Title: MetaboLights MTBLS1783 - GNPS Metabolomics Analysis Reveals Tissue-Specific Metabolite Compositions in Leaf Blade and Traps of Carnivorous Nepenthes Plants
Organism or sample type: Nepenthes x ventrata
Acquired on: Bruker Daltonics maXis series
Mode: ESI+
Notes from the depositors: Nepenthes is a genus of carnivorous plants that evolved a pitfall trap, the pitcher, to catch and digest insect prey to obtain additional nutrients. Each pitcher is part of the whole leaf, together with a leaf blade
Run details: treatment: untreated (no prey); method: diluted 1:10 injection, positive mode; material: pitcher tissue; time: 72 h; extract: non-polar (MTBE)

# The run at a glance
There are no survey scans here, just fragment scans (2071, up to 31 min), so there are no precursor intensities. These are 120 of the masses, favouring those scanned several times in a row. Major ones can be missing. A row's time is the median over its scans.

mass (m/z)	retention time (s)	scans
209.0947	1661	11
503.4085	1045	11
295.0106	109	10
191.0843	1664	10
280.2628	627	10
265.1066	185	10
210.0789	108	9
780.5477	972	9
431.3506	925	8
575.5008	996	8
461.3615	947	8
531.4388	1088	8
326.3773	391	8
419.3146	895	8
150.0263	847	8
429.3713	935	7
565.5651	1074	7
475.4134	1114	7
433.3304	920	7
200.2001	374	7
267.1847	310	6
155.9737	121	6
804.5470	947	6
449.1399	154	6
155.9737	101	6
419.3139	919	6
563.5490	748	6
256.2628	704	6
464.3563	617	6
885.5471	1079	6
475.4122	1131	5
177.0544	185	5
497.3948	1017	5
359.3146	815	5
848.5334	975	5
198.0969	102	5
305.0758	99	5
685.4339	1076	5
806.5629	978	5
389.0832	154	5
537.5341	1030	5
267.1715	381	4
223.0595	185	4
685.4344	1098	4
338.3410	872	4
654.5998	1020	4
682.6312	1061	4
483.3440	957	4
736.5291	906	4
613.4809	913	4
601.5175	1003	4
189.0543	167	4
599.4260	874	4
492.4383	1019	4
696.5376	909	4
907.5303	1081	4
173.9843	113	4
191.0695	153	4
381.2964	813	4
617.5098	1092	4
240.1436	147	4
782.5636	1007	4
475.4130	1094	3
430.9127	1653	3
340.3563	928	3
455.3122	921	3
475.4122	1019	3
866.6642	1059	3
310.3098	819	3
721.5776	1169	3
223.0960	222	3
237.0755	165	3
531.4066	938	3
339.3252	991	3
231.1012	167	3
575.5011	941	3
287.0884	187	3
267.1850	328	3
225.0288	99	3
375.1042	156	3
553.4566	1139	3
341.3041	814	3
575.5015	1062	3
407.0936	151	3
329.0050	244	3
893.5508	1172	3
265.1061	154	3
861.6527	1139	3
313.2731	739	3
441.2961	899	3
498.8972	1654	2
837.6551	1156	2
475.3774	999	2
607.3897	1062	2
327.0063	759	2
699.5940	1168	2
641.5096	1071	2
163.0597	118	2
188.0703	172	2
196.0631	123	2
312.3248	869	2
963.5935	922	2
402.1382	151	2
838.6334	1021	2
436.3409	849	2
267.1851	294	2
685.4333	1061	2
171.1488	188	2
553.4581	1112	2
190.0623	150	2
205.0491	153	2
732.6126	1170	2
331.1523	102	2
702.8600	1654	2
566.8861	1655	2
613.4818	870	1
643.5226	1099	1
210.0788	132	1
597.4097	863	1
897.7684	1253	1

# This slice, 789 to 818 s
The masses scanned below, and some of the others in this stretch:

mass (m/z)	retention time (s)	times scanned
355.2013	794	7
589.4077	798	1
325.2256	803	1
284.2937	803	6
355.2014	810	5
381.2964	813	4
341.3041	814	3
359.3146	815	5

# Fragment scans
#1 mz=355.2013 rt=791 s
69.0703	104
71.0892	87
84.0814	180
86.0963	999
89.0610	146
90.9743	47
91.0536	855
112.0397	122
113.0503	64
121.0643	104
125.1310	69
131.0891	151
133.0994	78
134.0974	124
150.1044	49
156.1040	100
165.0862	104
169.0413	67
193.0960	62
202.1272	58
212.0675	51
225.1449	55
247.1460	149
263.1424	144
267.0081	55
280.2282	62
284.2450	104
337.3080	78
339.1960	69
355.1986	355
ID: Ion formula probably C21H27N2O3+.
Peak formulas, by exact mass:
- 355.1986 C21H27N2O3+ precursor
- 263.1424 C19H19O+ (C2H8N2O2 lost)
- 193.0960 C10H13N2O2+
- 121.0643 C8H9O+
- 112.0397 C5H6NO2+
- 91.0536 C7H7+
- 86.0963 C5H12N+
- 84.0814 C5H10N+
- 69.0703 C5H9+

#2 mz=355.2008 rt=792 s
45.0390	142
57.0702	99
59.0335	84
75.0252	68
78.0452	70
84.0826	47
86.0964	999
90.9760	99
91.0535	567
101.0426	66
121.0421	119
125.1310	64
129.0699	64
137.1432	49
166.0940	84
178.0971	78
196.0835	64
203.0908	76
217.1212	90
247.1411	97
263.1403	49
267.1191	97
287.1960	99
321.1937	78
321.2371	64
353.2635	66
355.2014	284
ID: Ion formula probably C21H27N2O3+.
Peak formulas, by exact mass:
- 355.2014 C21H27N2O3+ precursor
- 217.1212 C14H17O2+
- 129.0699 C10H9+
- 91.0535 C7H7+
- 86.0964 C5H12N+
- 57.0702 C4H9+

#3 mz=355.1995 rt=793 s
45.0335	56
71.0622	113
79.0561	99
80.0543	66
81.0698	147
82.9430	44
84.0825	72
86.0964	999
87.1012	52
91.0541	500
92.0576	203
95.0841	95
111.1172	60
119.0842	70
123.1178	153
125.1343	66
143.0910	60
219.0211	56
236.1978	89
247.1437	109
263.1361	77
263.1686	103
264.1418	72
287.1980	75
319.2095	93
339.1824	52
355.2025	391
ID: The ion is C21H27N2O3+. This scan alone may not settle the call.
Peak formulas, by exact mass:
- 355.2025 C21H27N2O3+ precursor
- 247.1437 C14H19N2O2+
- 111.1172 C8H15+
- 91.0541 C7H7+
- 86.0964 C5H12N+
- 81.0698 C6H9+
- 45.0335 C2H5O+

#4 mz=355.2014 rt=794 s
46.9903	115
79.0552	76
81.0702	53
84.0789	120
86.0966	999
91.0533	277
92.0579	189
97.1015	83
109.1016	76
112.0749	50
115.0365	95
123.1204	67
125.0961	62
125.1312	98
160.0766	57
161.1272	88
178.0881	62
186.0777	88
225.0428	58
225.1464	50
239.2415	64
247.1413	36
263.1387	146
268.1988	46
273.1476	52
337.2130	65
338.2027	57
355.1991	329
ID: The ion is C21H27N2O3+. This scan alone may not settle the call.
Peak formulas, by exact mass:
- 355.1991 C21H27N2O3+ precursor
- 273.1476 C17H21O3+ (C4H6N2 lost)
- 263.1387 C14H19N2O3+ (C7H8 lost)
- 125.0961 C8H13O+
- 112.0749 C6H10NO+
- 109.1016 C8H13+
- 97.1015 C7H13+
- 91.0533 C7H7+
- 86.0966 C5H12N+
- 81.0702 C6H9+

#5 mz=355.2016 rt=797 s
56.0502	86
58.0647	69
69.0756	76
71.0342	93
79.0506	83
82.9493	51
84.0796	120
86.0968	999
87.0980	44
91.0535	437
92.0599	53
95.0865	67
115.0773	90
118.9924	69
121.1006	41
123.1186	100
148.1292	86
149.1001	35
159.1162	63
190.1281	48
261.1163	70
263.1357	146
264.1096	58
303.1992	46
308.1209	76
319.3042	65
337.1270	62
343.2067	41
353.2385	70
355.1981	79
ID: The ion is C21H27N2O3+. This scan alone may not settle the call.
Peak formulas, by exact mass:
- 355.1981 C21H27N2O3+ precursor
- 159.1162 C12H15+
- 121.1006 C9H13+
- 91.0535 C7H7+
- 86.0968 C5H12N+
- 58.0647 C3H8N+
- 56.0502 C3H6N+

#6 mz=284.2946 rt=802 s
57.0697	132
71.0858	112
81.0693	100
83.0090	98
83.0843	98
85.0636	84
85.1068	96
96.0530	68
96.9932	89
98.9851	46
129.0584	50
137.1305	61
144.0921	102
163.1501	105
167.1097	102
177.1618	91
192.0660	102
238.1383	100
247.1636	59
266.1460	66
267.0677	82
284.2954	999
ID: The ion is C18H38NO+. This scan alone may not settle the call.

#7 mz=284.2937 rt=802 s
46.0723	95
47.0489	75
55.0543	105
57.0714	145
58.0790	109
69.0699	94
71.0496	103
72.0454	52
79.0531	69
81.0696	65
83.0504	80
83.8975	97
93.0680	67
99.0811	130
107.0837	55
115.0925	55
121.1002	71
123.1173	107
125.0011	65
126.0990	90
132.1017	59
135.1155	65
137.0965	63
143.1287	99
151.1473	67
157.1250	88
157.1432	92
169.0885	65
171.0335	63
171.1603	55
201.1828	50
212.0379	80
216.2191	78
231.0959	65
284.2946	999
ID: Ion formula probably C18H38NO+.

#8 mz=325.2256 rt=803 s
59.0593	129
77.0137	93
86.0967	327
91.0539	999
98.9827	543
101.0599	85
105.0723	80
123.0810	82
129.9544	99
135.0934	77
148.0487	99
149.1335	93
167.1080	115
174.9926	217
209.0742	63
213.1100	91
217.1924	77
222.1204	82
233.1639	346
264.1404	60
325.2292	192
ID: The ion is C21H29N2O+. This scan alone may not settle the call.
Peak formulas, by exact mass:
- 325.2292 C21H29N2O+ precursor
- 233.1639 C14H21N2O+ (C7H8 lost)
- 123.0810 C8H11O+
- 91.0539 C7H7+
- 86.0967 C5H12N+
- 77.0137 C4HN2+
- 59.0593 C2H7N2+

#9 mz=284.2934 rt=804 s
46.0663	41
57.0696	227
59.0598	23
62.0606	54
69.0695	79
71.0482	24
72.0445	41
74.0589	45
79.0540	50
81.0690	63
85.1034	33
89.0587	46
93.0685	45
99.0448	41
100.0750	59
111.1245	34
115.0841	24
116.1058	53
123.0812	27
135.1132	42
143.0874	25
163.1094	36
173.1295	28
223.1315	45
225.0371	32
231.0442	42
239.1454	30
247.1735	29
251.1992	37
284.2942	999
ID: Ion formula probably C18H38NO+.

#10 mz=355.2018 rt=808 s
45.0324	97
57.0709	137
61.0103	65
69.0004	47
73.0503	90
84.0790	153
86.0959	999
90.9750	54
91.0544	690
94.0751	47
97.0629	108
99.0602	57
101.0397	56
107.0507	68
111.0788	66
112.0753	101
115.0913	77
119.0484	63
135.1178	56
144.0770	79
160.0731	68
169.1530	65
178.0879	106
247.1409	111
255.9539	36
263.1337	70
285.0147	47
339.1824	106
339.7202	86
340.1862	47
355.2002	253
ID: The ion is C21H27N2O3+. This scan alone may not settle the call.
Peak formulas, by exact mass:
- 355.2002 C21H27N2O3+ precursor
- 339.1824 C21H25NO3+•
- 119.0484 C8H7O+
- 112.0753 C6H10NO+
- 91.0544 C7H7+
- 86.0959 C5H12N+

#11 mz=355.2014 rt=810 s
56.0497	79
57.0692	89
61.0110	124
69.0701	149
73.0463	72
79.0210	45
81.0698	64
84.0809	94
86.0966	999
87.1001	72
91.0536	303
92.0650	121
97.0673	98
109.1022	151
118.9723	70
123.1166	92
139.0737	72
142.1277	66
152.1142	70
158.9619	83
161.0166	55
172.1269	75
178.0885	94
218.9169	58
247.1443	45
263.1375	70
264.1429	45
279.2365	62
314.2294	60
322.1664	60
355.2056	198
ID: The ion is C21H27N2O3+. This scan alone may not settle the call.
Peak formulas, by exact mass:
- 247.1443 C14H19N2O2+
- 123.1166 C9H15+
- 91.0536 C7H7+
- 86.0966 C5H12N+
- 84.0809 C5H10N+
- 81.0698 C6H9+
- 69.0701 C5H9+
- 57.0692 C4H9+
- 56.0497 C3H6N+

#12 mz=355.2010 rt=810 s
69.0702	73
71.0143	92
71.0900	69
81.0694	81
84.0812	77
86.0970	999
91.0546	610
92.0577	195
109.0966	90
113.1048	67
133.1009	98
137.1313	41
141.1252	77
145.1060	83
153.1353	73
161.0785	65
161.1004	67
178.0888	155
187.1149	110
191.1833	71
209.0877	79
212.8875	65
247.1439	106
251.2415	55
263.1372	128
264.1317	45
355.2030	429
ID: Ion formula probably C21H27N2O3+. This scan alone may not settle the call.
Peak formulas, by exact mass:
- 355.2030 C21H27N2O3+ precursor
- 247.1439 C14H19N2O2+
- 137.1313 C10H17+
- 133.1009 C10H13+
- 91.0546 C7H7+
- 86.0970 C5H12N+
- 84.0812 C5H10N+
- 81.0694 C6H9+
- 69.0702 C5H9+

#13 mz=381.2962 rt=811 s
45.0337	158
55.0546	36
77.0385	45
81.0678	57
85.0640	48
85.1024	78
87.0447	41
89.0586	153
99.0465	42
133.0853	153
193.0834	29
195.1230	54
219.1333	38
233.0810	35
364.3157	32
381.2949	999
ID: Probably MG 18:0, C21H42O4, as [M+Na]+. Another ion of the same compound would help confirm this.
Peak formulas, by exact mass:
- 381.2949 C21H42NaO4+ precursor
- 87.0447 C4H7O2+
- 85.0640 C5H9O+
- 77.0385 C6H5+
- 55.0546 C4H7+
- 45.0337 C2H5O+

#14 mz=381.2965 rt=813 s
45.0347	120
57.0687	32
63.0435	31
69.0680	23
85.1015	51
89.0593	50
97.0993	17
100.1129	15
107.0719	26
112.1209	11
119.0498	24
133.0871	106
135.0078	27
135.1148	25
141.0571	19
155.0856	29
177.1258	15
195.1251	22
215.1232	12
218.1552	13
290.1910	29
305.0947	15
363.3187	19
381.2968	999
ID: The ion is C21H42NaO4+. Another ion of the same compound would help confirm this.

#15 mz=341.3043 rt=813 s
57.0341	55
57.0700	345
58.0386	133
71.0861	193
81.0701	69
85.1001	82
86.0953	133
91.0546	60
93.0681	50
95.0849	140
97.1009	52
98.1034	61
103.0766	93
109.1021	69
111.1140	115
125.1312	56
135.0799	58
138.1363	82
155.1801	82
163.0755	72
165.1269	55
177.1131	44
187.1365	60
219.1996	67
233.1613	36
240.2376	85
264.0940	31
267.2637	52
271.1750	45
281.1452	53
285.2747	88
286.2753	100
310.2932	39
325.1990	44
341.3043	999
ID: By mass alone: 135.0799 C9H11O+, 97.1009 C7H13+, 95.0849 C7H11+, 91.0546 C7H7+, 81.0701 C6H9+, 57.0700 C4H9+.

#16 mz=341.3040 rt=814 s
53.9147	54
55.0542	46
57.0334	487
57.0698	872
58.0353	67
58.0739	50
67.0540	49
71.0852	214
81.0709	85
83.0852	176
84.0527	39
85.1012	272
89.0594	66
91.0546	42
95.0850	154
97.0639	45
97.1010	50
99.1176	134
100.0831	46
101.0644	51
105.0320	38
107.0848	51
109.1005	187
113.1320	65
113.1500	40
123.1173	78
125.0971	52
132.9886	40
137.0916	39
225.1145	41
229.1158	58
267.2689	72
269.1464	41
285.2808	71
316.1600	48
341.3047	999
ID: The ion is C21H41O3+. Class: Glycerolipids.
Peak formulas, by exact mass:
- 341.3047 C21H41O3+ precursor
- 123.1173 C9H15+
- 113.1320 C8H17+
- 109.1005 C8H13+
- 107.0848 C8H11+
- 99.1176 C7H15+
- 97.1010 C7H13+
- 97.0639 C6H9O+
- 95.0850 C7H11+
- 91.0546 C7H7+
- 85.1012 C6H13+
- 83.0852 C6H11+
- 71.0852 C5H11+
- 67.0540 C5H7+
- 57.0698 C4H9+
- 57.0334 C3H5O+
- 55.0542 C4H7+

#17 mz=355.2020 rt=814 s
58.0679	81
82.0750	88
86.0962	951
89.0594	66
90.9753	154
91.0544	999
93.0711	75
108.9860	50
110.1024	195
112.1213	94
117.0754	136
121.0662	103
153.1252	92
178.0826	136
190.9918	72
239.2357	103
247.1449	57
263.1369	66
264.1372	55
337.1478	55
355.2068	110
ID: The ion is C21H27N2O3+. This scan alone may not settle the call.
Peak formulas, by exact mass:
- 264.1372 C18H18NO+ (C3H9NO2 lost)
- 91.0544 C7H7+
- 86.0962 C5H12N+

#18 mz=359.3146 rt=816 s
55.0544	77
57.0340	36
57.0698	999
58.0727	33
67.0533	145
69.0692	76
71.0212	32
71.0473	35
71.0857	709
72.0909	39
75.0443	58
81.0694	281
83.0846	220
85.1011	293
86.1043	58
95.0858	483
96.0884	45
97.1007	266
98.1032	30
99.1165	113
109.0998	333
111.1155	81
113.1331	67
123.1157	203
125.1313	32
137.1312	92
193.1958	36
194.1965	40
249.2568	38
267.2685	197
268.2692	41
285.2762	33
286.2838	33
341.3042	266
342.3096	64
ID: Comes out with scan 13, and together they fit one molecule, C21H42O4, as [M+Na]+ there and [M+H]+ here. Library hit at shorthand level: MG 18:0 | C21H42O4 | [M+H]+. Branching and the place of the chain on the backbone are not determined.
Peak formulas, by exact mass:
- 341.3042 C21H41O3+ (H2O lost)
- 267.2685 C18H35O+ (C3H8O3 lost)
- 249.2568 C18H33+
- 125.1313 C9H17+
- 123.1157 C9H15+
- 99.1165 C7H15+
- 97.1007 C7H13+
- 95.0858 C7H11+
- 85.1011 C6H13+
- 83.0846 C6H11+
- 81.0694 C6H9+
- 75.0443 C3H7O2+
- 71.0857 C5H11+
- 69.0692 C5H9+
- 67.0533 C5H7+
- 57.0698 C4H9+
- 57.0340 C3H5O+
- 55.0544 C4H7+

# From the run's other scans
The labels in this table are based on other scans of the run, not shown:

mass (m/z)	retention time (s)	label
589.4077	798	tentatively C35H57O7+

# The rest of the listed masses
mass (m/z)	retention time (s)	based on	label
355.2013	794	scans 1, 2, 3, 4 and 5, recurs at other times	tentatively C21H27N2O3+ (perhaps background, or a peak's tail)
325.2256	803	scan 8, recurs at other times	probably C21H29N2O+ (perhaps background, or a peak's tail)
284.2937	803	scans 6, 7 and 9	probably C18H38NO+
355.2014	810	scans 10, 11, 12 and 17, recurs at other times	probably C21H27N2O3+ (perhaps background, or a peak's tail)
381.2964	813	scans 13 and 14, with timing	probably [M+Na]+ of the molecule that gives 359.3146 (putatively MG 18:0)
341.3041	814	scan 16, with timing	probably [M+H-H2O]+ of the molecule that gives 359.3146 (putatively MG 18:0)
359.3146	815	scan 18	putatively MG 18:0, C21H42O4 [M+H]+

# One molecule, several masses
- At 815 s, 3 masses probably come from one molecule, putatively MG 18:0 (C21H42O4): 359.3146 [M+H]+, 381.2964 [M+Na]+ and 341.3041 [M+H-H2O]+.